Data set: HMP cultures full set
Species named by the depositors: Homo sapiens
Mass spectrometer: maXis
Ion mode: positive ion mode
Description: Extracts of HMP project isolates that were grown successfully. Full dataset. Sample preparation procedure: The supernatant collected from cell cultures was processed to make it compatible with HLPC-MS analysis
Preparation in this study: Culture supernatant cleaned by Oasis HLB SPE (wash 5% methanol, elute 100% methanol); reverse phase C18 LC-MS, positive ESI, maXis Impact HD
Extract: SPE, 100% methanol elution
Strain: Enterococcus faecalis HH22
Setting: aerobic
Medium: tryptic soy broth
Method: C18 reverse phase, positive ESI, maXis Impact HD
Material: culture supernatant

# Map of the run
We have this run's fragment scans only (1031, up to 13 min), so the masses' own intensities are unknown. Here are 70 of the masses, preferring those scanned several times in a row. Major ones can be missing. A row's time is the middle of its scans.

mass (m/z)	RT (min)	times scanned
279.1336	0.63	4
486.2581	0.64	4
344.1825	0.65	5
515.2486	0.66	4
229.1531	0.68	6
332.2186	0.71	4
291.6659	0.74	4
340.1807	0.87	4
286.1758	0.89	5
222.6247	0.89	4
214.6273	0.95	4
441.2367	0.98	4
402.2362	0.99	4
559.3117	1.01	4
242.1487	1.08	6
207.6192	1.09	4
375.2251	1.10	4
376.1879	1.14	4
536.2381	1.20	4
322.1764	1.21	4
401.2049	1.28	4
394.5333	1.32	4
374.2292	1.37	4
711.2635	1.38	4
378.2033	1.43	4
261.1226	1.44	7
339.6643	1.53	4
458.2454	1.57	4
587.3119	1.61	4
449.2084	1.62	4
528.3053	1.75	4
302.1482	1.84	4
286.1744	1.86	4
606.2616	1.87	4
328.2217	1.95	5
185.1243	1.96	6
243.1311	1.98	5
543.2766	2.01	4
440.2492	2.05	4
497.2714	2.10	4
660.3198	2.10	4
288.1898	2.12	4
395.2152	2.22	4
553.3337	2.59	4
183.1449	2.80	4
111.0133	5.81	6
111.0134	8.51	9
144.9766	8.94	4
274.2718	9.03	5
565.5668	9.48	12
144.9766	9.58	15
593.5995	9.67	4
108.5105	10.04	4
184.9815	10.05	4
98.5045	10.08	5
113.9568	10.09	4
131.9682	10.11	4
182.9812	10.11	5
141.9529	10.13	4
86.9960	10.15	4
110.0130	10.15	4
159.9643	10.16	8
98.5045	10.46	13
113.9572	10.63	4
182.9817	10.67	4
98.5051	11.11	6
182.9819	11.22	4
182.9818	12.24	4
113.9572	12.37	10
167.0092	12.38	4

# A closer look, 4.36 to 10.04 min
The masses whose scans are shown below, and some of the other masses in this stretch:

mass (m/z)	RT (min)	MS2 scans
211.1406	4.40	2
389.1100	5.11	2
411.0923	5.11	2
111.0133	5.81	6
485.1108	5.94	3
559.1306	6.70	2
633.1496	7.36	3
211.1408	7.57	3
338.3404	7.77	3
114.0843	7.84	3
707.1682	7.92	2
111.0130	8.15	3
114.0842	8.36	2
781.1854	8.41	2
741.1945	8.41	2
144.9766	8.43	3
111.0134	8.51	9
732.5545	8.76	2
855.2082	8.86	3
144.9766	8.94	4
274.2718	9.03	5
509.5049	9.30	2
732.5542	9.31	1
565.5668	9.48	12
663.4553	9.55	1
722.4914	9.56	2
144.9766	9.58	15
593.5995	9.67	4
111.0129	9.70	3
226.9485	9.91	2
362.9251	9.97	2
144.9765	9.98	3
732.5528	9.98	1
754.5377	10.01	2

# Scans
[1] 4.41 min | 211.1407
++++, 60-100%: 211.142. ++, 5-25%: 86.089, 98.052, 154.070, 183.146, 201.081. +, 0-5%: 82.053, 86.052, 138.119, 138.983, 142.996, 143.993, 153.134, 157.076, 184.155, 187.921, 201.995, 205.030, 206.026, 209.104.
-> Mass differences fit CO to 183.146. No confident formula. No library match.

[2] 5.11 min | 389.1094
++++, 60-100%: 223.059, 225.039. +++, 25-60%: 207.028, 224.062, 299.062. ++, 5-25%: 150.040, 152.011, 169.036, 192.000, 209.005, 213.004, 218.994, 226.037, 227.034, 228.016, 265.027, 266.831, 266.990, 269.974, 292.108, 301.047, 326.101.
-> Tentative composition C20H16F3N2O3+. A better scan would help confirm this.
Peak assignments:
- 301.047 C17H8F3O2+ (C3H8N2O lost)
- 223.059 C12H8F3N+•
- 207.028 C11H4F3N+•

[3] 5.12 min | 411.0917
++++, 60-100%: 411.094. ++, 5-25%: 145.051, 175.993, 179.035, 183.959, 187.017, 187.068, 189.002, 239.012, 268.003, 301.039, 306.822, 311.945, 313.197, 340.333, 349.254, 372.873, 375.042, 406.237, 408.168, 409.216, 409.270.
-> Tentative composition C20H15F3N2NaO3+. Another ion of the same compound would help confirm this.

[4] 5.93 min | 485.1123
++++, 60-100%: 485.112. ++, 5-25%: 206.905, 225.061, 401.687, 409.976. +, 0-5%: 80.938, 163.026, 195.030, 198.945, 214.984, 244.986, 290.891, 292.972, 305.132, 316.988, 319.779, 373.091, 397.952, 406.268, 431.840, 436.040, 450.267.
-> Tentative composition C23H21F3N2NaO3S+. Another ion of the same compound would help confirm this.

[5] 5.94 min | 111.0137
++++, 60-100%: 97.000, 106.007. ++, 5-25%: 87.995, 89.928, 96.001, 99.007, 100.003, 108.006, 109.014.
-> No confident formula. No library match.

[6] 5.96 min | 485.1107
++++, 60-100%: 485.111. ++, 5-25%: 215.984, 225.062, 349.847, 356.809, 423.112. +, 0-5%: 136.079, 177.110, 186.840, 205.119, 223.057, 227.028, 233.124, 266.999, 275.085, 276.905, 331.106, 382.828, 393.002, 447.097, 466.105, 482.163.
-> Tentative composition C23H21F3N2NaO3S+. Another ion of the same compound would help confirm this.
Peak assignments:
- 485.111 C23H21F3N2NaO3S+ (precursor)
- 136.079 C5H14NOS+

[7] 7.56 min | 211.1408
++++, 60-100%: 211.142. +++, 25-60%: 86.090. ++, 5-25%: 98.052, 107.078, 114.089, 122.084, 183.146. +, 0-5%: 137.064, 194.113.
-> Mass differences fit NH3 to 194.113, CO to 183.146. No confident formula. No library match.

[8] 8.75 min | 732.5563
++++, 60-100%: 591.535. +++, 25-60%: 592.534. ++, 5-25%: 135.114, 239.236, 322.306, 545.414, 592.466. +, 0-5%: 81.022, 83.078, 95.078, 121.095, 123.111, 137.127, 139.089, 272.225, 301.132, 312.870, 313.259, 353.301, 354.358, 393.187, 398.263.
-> PE 35:1, C40H78NO8P, [M+H]+; phosphatidylethanolamine by its class-specific fragments.
Peak assignments:
- 592.466 C32H67NO6P+
- 591.535 C38H71O4+
- 398.263 C18H41NO6P+
- 239.236 C16H31O+

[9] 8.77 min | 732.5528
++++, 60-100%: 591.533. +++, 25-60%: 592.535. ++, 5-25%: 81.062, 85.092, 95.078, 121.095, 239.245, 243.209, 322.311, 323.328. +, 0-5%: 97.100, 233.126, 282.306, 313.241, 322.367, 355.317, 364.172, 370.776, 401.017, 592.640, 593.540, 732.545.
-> Lipid: PE 35:1 (C40H78NO8P, [M+H]+).
Peak assignments:
- 732.545 C40H79NO8P+ (precursor)
- 591.533 C38H71O4+
- 323.328 C22H43O+
- 322.311 C21H40NO+
- 243.209 C18H27+
- 97.100 C7H13+

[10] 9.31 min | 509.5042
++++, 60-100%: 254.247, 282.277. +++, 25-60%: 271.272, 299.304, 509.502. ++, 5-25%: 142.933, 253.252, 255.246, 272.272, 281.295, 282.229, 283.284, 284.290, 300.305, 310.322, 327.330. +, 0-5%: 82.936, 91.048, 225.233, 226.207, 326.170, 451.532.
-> Ion C32H65N2O2+, likely [M+H]+ of C32H64N2O2; structure open. Class: Fatty Acyls.
Peak assignments:
- 509.502 C32H65N2O2+ (precursor)
- 299.304 C18H39N2O+
- 282.277 C18H36NO+
- 281.295 C18H37N2+
- 271.272 C16H35N2O+
- 254.247 C16H32NO+
- 253.252 C17H33O+
- 225.233 C14H29N2+
Ranked candidates for C32H64N2O2 [M+H]+:
- 50% N-[2-(tetradecanoylamino)ethyl]hexadecanamide, CCCCCCCCCCCCCCCC(=O)NCCNC(=O)CCCCCCCCCCCCC
- 50% not listed

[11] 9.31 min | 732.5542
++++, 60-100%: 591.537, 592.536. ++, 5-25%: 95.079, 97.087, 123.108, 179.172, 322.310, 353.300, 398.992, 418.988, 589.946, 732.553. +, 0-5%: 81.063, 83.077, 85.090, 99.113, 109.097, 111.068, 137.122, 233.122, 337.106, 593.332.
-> PE 35:1, C40H78NO8P, [M+H]+; phosphatidylethanolamine by its class-specific fragments.
Peak assignments:
- 732.553 C40H79NO8P+ (precursor)
- 592.536 C34H75NO4P+
- 591.537 C38H71O4+
- 322.310 C21H40NO+

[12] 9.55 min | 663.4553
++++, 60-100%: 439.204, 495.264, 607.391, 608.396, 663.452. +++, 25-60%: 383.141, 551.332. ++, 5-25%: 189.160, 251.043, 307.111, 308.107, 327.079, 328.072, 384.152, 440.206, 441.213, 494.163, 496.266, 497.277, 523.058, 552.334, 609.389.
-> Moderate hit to Tris(2,4-di-tert-butylphenyl)phosphate, CC(C)(C)c1ccc(OP(=O)(Oc2ccc(C(C)(C)C)cc2C(C)(C)C)Oc2ccc(C(C)(C)C)cc2C(C)(C)C)c(C(C)(C)C)c1; C42H63O4P as [M+H]+. The formula is firmer than the structure.
Peak assignments:
- 663.452 C42H64O4P+ (precursor)
- 608.396 C38H57O4P+•
- 607.391 C38H56O4P+ (C4H8 lost)
- 497.277 C30H42O4P+
- 495.264 C30H40O4P+
- 439.204 C26H32O4P+
- 383.141 C22H24O4P+

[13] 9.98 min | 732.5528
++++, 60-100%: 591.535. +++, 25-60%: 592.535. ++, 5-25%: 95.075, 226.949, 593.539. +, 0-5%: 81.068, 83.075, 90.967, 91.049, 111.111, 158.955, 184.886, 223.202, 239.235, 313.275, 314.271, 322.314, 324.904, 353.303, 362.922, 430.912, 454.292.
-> PE 35:1, C40H78NO8P, [M+H]+; phosphatidylethanolamine by its class-specific fragments.
Peak assignments:
- 591.535 C38H71O4+
- 353.303 C22H41O3+

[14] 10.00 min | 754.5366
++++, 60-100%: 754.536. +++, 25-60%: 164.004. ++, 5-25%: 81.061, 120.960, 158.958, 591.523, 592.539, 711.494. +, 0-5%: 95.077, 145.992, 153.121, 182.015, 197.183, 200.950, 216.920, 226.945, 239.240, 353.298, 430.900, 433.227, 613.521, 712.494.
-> Elutes with scan 13, and the two masses fit one molecule, C40H78NO8P, as [M+H]+ there and [M+Na]+ here. That would make the ion C40H78NNaO8P+.

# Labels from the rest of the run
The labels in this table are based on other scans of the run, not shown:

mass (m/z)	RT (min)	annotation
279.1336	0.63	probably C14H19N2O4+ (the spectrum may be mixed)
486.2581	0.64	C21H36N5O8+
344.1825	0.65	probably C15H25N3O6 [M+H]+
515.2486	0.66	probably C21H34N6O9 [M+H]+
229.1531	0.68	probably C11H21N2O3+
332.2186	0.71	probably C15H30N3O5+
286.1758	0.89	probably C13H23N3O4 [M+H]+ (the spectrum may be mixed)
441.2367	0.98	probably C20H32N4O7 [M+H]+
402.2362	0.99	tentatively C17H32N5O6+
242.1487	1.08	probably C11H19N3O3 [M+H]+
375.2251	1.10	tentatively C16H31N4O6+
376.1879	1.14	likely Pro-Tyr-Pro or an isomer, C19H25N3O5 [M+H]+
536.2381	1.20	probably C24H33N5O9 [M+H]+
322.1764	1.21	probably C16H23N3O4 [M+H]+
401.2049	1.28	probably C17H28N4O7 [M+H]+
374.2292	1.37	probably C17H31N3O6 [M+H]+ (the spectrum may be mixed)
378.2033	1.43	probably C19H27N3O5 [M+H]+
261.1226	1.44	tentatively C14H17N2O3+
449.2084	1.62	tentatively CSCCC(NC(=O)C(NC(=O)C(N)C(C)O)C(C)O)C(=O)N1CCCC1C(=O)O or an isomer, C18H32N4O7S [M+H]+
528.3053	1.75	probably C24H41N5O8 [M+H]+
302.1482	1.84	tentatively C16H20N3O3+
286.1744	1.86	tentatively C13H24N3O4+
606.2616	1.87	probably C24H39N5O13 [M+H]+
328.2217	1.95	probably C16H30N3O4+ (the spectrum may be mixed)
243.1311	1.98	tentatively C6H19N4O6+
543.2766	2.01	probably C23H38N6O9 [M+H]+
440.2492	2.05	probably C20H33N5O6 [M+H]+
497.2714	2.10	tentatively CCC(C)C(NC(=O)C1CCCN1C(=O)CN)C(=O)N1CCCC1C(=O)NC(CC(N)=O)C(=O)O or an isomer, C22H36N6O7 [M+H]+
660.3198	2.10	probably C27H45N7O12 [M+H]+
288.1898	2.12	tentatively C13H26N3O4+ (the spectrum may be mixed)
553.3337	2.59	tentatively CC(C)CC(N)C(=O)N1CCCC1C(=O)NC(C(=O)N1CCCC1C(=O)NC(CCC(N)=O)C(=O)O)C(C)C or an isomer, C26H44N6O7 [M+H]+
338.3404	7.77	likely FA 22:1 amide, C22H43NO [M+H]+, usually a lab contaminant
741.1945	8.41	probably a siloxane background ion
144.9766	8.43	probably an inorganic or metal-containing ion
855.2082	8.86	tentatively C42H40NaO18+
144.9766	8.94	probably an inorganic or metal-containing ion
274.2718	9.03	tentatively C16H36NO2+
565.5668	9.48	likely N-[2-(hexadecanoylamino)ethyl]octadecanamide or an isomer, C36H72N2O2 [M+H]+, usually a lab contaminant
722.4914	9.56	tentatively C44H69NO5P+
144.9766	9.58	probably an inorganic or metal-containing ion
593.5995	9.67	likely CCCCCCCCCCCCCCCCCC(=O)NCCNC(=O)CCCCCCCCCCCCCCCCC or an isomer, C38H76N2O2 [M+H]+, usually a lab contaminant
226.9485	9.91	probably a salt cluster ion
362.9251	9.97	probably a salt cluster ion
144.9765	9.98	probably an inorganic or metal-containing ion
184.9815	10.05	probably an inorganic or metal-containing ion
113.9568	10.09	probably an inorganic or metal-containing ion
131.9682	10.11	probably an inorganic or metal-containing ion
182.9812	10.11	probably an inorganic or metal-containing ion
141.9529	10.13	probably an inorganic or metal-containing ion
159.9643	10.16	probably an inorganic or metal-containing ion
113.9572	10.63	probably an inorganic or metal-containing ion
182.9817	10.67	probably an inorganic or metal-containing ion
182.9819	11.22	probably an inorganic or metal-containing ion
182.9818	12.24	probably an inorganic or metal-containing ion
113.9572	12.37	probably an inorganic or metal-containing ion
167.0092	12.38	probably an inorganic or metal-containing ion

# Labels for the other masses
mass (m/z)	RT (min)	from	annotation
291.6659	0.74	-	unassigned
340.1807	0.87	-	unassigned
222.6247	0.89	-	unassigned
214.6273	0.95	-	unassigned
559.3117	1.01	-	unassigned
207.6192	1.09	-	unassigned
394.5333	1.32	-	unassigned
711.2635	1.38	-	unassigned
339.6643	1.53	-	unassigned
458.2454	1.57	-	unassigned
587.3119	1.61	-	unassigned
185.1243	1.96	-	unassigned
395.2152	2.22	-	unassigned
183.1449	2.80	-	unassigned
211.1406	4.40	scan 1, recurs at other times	unassigned (perhaps background, or a peak's tail)
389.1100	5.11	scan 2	tentatively C20H16F3N2O3+
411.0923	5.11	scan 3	tentatively C20H15F3N2NaO3+
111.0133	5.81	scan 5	unassigned
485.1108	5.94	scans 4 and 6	tentatively C23H21F3N2NaO3S+
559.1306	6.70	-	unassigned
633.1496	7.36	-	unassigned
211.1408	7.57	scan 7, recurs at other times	unassigned (perhaps background, or a peak's tail)
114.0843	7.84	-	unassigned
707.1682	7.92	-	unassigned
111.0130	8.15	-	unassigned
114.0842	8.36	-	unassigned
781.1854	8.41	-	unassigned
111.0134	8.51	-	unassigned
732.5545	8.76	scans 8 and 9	PE 35:1, C40H78NO8P [M+H]+
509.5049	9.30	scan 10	probably C32H64N2O2 [M+H]+
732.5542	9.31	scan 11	PE 35:1, C40H78NO8P [M+H]+
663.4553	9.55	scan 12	tentatively Tris(2,4-di-tert-butylphenyl)phosphate or an isomer, C42H63O4P [M+H]+, usually a lab contaminant
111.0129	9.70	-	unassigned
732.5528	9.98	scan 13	PE 35:1, C40H78NO8P [M+H]+
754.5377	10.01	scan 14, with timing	probably [M+Na]+ of the molecule that gives 732.5528 (PE 35:1)
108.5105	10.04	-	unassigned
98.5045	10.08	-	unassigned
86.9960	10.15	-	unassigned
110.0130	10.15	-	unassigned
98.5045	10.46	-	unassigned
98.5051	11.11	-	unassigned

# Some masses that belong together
- At 9.98 min, 2 masses probably come from one molecule, PE 35:1 (C40H78NO8P): 732.5528 [M+H]+ and 754.5377 [M+Na]+.